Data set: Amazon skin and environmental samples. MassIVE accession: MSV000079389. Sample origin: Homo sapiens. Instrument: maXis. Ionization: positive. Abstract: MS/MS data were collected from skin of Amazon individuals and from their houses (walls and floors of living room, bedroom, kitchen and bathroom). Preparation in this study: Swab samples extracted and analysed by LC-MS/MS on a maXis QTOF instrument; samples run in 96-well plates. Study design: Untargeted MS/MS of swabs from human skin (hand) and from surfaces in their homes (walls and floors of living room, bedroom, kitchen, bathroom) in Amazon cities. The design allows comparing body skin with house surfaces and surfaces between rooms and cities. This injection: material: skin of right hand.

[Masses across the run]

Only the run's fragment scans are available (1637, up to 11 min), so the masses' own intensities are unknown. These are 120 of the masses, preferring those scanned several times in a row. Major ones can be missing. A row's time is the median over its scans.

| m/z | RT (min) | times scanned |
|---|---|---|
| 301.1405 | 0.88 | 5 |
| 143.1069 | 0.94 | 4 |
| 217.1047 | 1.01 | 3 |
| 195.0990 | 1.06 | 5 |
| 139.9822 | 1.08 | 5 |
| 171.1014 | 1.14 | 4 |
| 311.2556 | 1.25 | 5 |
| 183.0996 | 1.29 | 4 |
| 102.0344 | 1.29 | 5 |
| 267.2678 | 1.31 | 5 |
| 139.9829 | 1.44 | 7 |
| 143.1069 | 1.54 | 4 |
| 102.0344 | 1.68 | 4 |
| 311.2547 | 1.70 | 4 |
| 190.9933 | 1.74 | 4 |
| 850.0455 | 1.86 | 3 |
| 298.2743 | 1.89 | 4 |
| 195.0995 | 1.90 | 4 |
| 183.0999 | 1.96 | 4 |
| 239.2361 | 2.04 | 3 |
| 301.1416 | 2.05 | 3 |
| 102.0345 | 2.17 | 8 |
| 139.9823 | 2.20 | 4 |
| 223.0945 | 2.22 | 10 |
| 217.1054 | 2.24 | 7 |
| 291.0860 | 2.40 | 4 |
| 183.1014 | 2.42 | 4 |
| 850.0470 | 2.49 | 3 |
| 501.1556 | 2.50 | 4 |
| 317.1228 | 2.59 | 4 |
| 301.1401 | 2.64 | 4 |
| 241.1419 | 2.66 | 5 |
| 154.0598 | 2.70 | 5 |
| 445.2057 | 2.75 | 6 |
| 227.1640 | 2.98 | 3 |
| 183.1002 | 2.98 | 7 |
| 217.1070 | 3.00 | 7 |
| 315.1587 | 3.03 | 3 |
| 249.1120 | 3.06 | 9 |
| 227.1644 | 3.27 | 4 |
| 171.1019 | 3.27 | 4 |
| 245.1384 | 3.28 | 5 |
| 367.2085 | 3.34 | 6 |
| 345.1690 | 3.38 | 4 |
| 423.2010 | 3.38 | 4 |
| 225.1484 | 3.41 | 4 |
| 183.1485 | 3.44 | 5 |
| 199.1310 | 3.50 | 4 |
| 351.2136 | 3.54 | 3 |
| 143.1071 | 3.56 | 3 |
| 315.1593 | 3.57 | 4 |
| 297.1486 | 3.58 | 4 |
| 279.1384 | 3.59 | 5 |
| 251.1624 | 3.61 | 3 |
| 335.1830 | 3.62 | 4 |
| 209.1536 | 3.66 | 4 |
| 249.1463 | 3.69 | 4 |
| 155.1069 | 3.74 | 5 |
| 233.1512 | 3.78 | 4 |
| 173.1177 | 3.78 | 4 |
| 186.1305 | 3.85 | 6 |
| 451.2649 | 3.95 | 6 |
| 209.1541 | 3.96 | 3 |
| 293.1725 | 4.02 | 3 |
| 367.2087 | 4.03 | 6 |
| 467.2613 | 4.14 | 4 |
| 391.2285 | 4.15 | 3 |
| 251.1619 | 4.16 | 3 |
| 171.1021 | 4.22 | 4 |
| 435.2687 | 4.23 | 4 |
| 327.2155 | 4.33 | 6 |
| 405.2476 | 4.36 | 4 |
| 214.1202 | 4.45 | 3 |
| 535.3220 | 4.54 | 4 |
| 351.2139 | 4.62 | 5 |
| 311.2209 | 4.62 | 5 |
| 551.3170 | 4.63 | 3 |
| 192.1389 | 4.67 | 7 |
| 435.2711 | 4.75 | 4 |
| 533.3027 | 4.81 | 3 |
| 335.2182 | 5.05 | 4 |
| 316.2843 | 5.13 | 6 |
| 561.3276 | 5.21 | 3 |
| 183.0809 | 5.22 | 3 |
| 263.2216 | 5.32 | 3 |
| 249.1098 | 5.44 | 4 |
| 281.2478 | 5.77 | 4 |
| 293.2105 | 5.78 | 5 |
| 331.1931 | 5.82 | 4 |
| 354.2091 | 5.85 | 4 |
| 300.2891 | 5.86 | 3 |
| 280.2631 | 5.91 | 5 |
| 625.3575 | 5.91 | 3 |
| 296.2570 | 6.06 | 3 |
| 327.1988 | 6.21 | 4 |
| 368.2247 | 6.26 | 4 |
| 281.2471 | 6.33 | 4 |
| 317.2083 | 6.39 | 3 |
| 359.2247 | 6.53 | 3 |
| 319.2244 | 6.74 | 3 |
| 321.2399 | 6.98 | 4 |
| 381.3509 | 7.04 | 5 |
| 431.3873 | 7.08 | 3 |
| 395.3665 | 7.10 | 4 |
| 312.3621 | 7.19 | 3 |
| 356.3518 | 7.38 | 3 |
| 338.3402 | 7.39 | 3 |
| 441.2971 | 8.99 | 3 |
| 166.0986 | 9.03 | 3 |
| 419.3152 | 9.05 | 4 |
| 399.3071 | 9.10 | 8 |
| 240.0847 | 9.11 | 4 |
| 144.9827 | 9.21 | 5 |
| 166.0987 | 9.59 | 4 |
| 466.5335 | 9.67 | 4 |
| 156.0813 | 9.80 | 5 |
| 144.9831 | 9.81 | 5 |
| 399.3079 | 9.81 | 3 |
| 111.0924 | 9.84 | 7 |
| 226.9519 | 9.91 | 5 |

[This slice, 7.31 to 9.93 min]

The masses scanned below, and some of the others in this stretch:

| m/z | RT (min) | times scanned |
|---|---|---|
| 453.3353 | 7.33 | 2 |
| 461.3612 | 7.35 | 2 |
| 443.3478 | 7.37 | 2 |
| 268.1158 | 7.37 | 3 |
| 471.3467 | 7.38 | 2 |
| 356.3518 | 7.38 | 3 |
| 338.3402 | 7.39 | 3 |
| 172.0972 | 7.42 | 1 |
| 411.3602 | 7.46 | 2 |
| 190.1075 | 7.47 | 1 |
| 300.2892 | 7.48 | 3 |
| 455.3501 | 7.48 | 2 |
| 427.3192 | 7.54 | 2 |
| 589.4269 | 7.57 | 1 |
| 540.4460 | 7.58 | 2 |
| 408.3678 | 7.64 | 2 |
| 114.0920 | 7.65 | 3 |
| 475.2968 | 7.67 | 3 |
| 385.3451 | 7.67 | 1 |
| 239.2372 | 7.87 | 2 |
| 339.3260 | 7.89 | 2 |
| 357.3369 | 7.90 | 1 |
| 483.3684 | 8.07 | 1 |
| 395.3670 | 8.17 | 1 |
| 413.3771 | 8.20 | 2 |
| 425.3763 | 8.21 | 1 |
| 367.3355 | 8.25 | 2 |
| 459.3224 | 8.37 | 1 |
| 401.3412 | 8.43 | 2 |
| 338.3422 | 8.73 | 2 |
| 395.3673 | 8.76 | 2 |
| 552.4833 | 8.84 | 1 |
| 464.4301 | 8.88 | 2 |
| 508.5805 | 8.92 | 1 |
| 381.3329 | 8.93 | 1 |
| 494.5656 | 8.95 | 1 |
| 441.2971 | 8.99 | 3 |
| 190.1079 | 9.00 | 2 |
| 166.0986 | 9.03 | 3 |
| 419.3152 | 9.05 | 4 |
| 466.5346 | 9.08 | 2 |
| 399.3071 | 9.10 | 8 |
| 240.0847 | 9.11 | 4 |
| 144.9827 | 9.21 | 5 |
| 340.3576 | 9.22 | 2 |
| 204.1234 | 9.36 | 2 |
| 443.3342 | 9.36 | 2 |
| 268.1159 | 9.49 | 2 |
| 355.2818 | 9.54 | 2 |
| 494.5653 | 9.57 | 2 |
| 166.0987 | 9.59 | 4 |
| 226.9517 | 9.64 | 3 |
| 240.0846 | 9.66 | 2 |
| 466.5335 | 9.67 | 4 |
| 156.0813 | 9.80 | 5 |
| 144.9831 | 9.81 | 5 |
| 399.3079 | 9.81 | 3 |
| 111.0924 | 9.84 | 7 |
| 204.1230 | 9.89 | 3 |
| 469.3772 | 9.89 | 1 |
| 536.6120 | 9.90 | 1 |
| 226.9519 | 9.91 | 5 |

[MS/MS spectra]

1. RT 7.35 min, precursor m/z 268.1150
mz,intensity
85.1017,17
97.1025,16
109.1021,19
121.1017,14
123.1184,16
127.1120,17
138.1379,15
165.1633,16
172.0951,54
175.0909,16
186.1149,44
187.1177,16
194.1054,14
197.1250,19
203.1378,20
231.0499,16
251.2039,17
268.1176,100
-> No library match. No confident formula. Small ions: 109.1021 C8H13+, 85.1017 C6H13+.

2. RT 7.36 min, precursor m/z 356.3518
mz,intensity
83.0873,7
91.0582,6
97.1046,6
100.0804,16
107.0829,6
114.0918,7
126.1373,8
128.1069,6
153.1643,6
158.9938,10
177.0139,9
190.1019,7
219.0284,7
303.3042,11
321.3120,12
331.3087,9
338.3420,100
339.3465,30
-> C22H46NO2+; most likely C22H45NO2 as [M+H]+. No structure assigned. Confidence 0.75.
Annotated peaks:
  m/z 114.0918 C6H12NO+
  m/z 128.1069 C7H14NO+
  m/z 153.1643 C11H21+
  m/z 303.3042 C22H39+ (2 H2O + NH3 lost)
  m/z 338.3420 C22H44NO+ (H2O lost)

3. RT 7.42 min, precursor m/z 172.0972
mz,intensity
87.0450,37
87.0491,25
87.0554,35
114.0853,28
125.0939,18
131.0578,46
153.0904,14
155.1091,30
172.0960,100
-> Ion formula probably C8H14NO3+.

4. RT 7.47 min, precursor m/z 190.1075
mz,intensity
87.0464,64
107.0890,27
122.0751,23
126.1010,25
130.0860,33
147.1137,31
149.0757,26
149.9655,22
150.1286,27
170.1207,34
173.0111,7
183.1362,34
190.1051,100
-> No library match. No confident formula. Precursor loses C2H4O2 to 130.0860.

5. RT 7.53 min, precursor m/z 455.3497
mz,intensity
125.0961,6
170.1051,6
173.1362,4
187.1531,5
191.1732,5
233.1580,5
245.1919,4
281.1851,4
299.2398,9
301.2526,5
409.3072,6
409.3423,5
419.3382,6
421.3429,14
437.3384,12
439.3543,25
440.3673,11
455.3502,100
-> Ion formula probably C30H47O3+. A better scan would help confirm this.

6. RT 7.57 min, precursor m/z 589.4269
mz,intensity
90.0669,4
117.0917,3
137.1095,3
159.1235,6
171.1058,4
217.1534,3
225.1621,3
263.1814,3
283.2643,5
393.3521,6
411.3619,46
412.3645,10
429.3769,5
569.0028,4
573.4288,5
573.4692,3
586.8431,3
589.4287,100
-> Ion formula probably C39H57O4+. Confidence 0.54.
Annotated peaks:
  m/z 117.0917 C6H13O2+
  m/z 283.2643 C18H35O2+
  m/z 393.3521 C29H45+
  m/z 411.3619 C29H47O+
  m/z 589.4287 C39H57O4+ (precursor)

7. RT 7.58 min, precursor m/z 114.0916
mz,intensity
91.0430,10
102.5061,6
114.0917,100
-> Composition C6H12NO+; not identified further. A better scan would help confirm this.

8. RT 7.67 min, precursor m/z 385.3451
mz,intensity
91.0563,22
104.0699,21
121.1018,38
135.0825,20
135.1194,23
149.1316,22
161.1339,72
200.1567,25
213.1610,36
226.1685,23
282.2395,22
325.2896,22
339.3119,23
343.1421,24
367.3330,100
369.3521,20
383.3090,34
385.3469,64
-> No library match. No confident formula. Precursor loses H2O to 367.3330. Small ions: 121.1018 C9H13+, 104.0699 C4H10NO2+.

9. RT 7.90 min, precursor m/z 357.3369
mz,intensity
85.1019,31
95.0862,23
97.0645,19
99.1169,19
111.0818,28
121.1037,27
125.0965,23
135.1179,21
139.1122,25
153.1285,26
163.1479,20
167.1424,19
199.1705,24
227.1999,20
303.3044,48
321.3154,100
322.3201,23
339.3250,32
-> C22H45O3+; most likely C22H44O3 as [M+H]+. No structure assigned. Confidence 0.98.
Annotated peaks:
  m/z 85.1019 C6H13+
  m/z 95.0862 C7H11+
  m/z 97.0645 C6H9O+
  m/z 99.1169 C7H15+
  m/z 125.0965 C8H13O+
  m/z 139.1122 C9H15O+
  m/z 153.1285 C10H17O+
  m/z 163.1479 C12H19+
  m/z 167.1424 C11H19O+
  m/z 199.1705 C12H23O2+
  m/z 227.1999 C14H27O2+
  m/z 303.3044 C22H39+ (3 H2O lost)
  m/z 321.3154 C22H41O+ (2 H2O lost)
  m/z 339.3250 C22H43O2+ (H2O lost)

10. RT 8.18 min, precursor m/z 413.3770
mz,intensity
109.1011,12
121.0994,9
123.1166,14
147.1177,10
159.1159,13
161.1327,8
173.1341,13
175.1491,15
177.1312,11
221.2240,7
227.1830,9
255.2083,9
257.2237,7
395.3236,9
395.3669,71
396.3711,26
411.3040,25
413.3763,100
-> Composition C29H49O+; not identified further. Confidence 0.99.
Annotated peaks:
  m/z 109.1011 C8H13+
  m/z 123.1166 C9H15+
  m/z 147.1177 C11H15+
  m/z 159.1159 C12H15+
  m/z 161.1327 C12H17+
  m/z 175.1491 C13H19+
  m/z 395.3669 C29H47+ (H2O lost)
  m/z 413.3763 C29H49O+ (precursor)

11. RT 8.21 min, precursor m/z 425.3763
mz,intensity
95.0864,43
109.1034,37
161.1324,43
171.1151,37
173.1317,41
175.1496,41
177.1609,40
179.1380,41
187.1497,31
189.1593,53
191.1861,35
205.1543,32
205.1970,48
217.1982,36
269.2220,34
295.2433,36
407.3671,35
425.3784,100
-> Ion formula probably C30H49O+.

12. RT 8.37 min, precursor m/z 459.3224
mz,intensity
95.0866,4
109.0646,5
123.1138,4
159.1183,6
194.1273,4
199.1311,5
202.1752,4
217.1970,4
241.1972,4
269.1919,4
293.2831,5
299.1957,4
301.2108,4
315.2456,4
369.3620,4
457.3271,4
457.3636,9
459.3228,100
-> Ion formula probably C30H44NaO2+. This ion alone may not settle the call.

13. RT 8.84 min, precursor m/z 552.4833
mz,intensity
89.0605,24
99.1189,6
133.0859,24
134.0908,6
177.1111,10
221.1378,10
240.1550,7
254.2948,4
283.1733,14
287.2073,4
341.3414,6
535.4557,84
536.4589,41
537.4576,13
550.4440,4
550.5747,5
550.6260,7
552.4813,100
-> C30H66NO7+; most likely C30H62O7 as [M+NH4]+. No structure assigned. Confidence 0.93. Class: Organooxygen compounds.
Structure candidates for C30H62O7 [M+NH4]+, most likely first:
  CCCCCCCCCCCCCCCCCCOCCOCCOCCOCCOCCOCCO: 49%
  other: 51%
Annotated peaks:
  m/z 283.1733 C12H27O7+
  m/z 535.4557 C30H63O7+ (NH3 lost)
  m/z 552.4813 C30H66NO7+ (precursor)

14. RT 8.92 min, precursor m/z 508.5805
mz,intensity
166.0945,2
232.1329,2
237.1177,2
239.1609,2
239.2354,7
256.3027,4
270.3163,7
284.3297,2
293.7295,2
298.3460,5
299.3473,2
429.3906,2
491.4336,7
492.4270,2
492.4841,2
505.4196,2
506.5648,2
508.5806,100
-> Ion formula probably C35H74N+. A better scan would help confirm this.

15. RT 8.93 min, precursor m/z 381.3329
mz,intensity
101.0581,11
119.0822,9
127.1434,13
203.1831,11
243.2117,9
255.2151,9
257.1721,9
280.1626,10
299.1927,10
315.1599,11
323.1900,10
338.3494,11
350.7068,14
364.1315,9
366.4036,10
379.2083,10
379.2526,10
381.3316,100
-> Ion formula probably C22H46NaO3+. This ion alone may not settle the call.

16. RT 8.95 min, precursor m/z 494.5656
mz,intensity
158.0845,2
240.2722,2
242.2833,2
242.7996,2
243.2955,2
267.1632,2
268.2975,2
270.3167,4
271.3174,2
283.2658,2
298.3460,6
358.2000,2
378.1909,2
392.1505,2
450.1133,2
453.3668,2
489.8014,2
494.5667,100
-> Ion formula probably C34H72N+.

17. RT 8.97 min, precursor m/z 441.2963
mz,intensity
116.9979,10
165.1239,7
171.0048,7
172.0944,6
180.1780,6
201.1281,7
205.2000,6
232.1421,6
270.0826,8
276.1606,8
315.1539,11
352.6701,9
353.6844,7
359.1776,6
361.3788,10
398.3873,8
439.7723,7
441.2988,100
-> Ion formula probably C26H42NaO4+. A better scan would help confirm this.

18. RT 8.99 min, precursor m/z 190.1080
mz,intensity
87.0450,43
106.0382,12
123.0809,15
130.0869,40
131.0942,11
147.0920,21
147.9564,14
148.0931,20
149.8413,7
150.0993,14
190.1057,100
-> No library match. No confident formula. Precursor loses C2H4O2 to 130.0869. Small ions: 130.0869 C6H12NO2+, 123.0809 C8H11O+, 87.0450 C4H7O2+.

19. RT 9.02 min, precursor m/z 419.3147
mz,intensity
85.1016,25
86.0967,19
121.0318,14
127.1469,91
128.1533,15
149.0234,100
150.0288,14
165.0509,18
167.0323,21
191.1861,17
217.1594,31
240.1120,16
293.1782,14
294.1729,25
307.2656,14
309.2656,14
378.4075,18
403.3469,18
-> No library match. No confident formula. Small ions: 86.0967 C5H12N+, 85.1016 C6H13+.

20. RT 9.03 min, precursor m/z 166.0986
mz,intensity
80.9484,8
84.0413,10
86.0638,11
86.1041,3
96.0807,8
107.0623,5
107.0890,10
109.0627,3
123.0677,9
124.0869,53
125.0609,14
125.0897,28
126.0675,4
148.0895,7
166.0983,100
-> Ion formula probably C8H12N3O+. A better scan would help confirm this.

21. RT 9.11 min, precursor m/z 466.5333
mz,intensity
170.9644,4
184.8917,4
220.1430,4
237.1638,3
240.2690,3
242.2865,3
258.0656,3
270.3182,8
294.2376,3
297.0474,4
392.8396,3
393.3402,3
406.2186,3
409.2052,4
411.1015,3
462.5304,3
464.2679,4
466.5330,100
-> Ion formula probably C32H68N+. A better scan would help confirm this.

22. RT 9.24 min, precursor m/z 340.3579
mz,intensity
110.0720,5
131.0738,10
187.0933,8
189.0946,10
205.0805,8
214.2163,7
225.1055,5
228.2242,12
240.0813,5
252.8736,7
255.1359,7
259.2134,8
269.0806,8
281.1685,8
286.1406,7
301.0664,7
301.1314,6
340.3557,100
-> Ion formula probably C22H46NO+. A better scan would help confirm this.

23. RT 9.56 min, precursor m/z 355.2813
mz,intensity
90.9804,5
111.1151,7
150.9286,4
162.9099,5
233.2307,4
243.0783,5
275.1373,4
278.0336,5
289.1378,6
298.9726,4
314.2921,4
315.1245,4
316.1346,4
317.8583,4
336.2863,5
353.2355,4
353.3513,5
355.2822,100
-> Ion formula probably C19H40NaO4+. This ion alone may not settle the call.

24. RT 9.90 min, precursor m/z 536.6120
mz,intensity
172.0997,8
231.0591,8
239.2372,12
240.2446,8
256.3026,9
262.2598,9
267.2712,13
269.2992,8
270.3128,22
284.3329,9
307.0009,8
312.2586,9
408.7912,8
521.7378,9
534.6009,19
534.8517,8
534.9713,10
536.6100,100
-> Ion formula probably C37H78N+.

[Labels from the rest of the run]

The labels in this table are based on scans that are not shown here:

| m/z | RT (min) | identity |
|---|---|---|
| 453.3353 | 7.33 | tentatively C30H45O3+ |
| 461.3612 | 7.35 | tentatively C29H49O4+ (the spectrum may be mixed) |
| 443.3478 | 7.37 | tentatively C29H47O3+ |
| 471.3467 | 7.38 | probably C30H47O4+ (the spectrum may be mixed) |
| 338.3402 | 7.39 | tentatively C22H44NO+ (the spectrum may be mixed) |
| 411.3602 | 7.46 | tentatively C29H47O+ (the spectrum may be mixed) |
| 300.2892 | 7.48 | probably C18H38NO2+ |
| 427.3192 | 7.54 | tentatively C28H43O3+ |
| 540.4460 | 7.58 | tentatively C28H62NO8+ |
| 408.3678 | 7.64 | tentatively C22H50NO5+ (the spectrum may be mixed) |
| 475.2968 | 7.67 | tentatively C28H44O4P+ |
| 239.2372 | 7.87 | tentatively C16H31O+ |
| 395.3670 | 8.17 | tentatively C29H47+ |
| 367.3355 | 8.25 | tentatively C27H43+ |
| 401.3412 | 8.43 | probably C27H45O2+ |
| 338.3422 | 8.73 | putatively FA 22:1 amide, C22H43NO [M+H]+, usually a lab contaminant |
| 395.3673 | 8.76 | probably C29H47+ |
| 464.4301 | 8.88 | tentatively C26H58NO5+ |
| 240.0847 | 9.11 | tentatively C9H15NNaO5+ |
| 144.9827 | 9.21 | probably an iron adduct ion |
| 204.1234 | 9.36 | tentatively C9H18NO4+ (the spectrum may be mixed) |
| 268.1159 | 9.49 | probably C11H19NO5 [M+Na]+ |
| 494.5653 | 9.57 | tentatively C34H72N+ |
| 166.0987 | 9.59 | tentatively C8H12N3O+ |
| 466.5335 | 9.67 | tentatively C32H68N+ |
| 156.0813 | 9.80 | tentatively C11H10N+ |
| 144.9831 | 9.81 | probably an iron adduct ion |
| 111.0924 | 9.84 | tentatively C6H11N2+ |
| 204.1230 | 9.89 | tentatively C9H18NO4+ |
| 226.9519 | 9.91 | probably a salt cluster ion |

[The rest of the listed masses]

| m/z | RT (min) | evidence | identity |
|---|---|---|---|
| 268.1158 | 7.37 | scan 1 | unlabelled |
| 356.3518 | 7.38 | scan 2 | probably C22H45NO2 [M+H]+ |
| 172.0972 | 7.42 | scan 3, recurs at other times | tentatively C8H14NO3+ (perhaps background, or a peak's tail) |
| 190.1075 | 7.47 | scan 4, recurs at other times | unlabelled (perhaps background, or a peak's tail) |
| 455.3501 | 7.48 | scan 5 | tentatively C30H47O3+ |
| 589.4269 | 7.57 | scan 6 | tentatively C39H57O4+ |
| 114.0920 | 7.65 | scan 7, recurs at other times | probably C6H12NO+ (perhaps background, or a peak's tail) |
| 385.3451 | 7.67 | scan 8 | unlabelled |
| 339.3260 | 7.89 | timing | probably [M+H-H2O]+ of the molecule that gives 357.3369 (C22H44O3) |
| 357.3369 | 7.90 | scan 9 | probably C22H44O3 [M+H]+ |
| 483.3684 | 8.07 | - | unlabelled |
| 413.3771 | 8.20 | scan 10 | C29H49O+ |
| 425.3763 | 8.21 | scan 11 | tentatively C30H49O+ |
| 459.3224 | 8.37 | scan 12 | tentatively C30H44NaO2+ |
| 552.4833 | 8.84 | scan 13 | probably C30H62O7 [M+NH4]+ |
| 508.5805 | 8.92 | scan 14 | tentatively C35H74N+ |
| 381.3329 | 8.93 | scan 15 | tentatively C22H46NaO3+ |
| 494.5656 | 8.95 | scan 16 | tentatively C34H72N+ |
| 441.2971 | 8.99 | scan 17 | tentatively C26H42NaO4+ |
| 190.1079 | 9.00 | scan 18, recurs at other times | unlabelled (perhaps background, or a peak's tail) |
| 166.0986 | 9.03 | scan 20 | tentatively C8H12N3O+ |
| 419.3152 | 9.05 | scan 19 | unlabelled |
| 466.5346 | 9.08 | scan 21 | tentatively C32H68N+ |
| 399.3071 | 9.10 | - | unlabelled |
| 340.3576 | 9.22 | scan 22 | tentatively C22H46NO+ |
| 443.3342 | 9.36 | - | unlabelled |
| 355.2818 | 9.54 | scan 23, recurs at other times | tentatively C19H40NaO4+ (perhaps background, or a peak's tail) |
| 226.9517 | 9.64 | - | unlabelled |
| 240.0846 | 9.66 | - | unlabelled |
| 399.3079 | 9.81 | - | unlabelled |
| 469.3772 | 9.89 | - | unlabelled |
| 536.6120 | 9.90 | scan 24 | tentatively C37H78N+ |

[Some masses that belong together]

- At 7.90 min, 2 masses probably come from one molecule, C22H44O3: 357.3369 [M+H]+ and 339.3260 [M+H-H2O]+.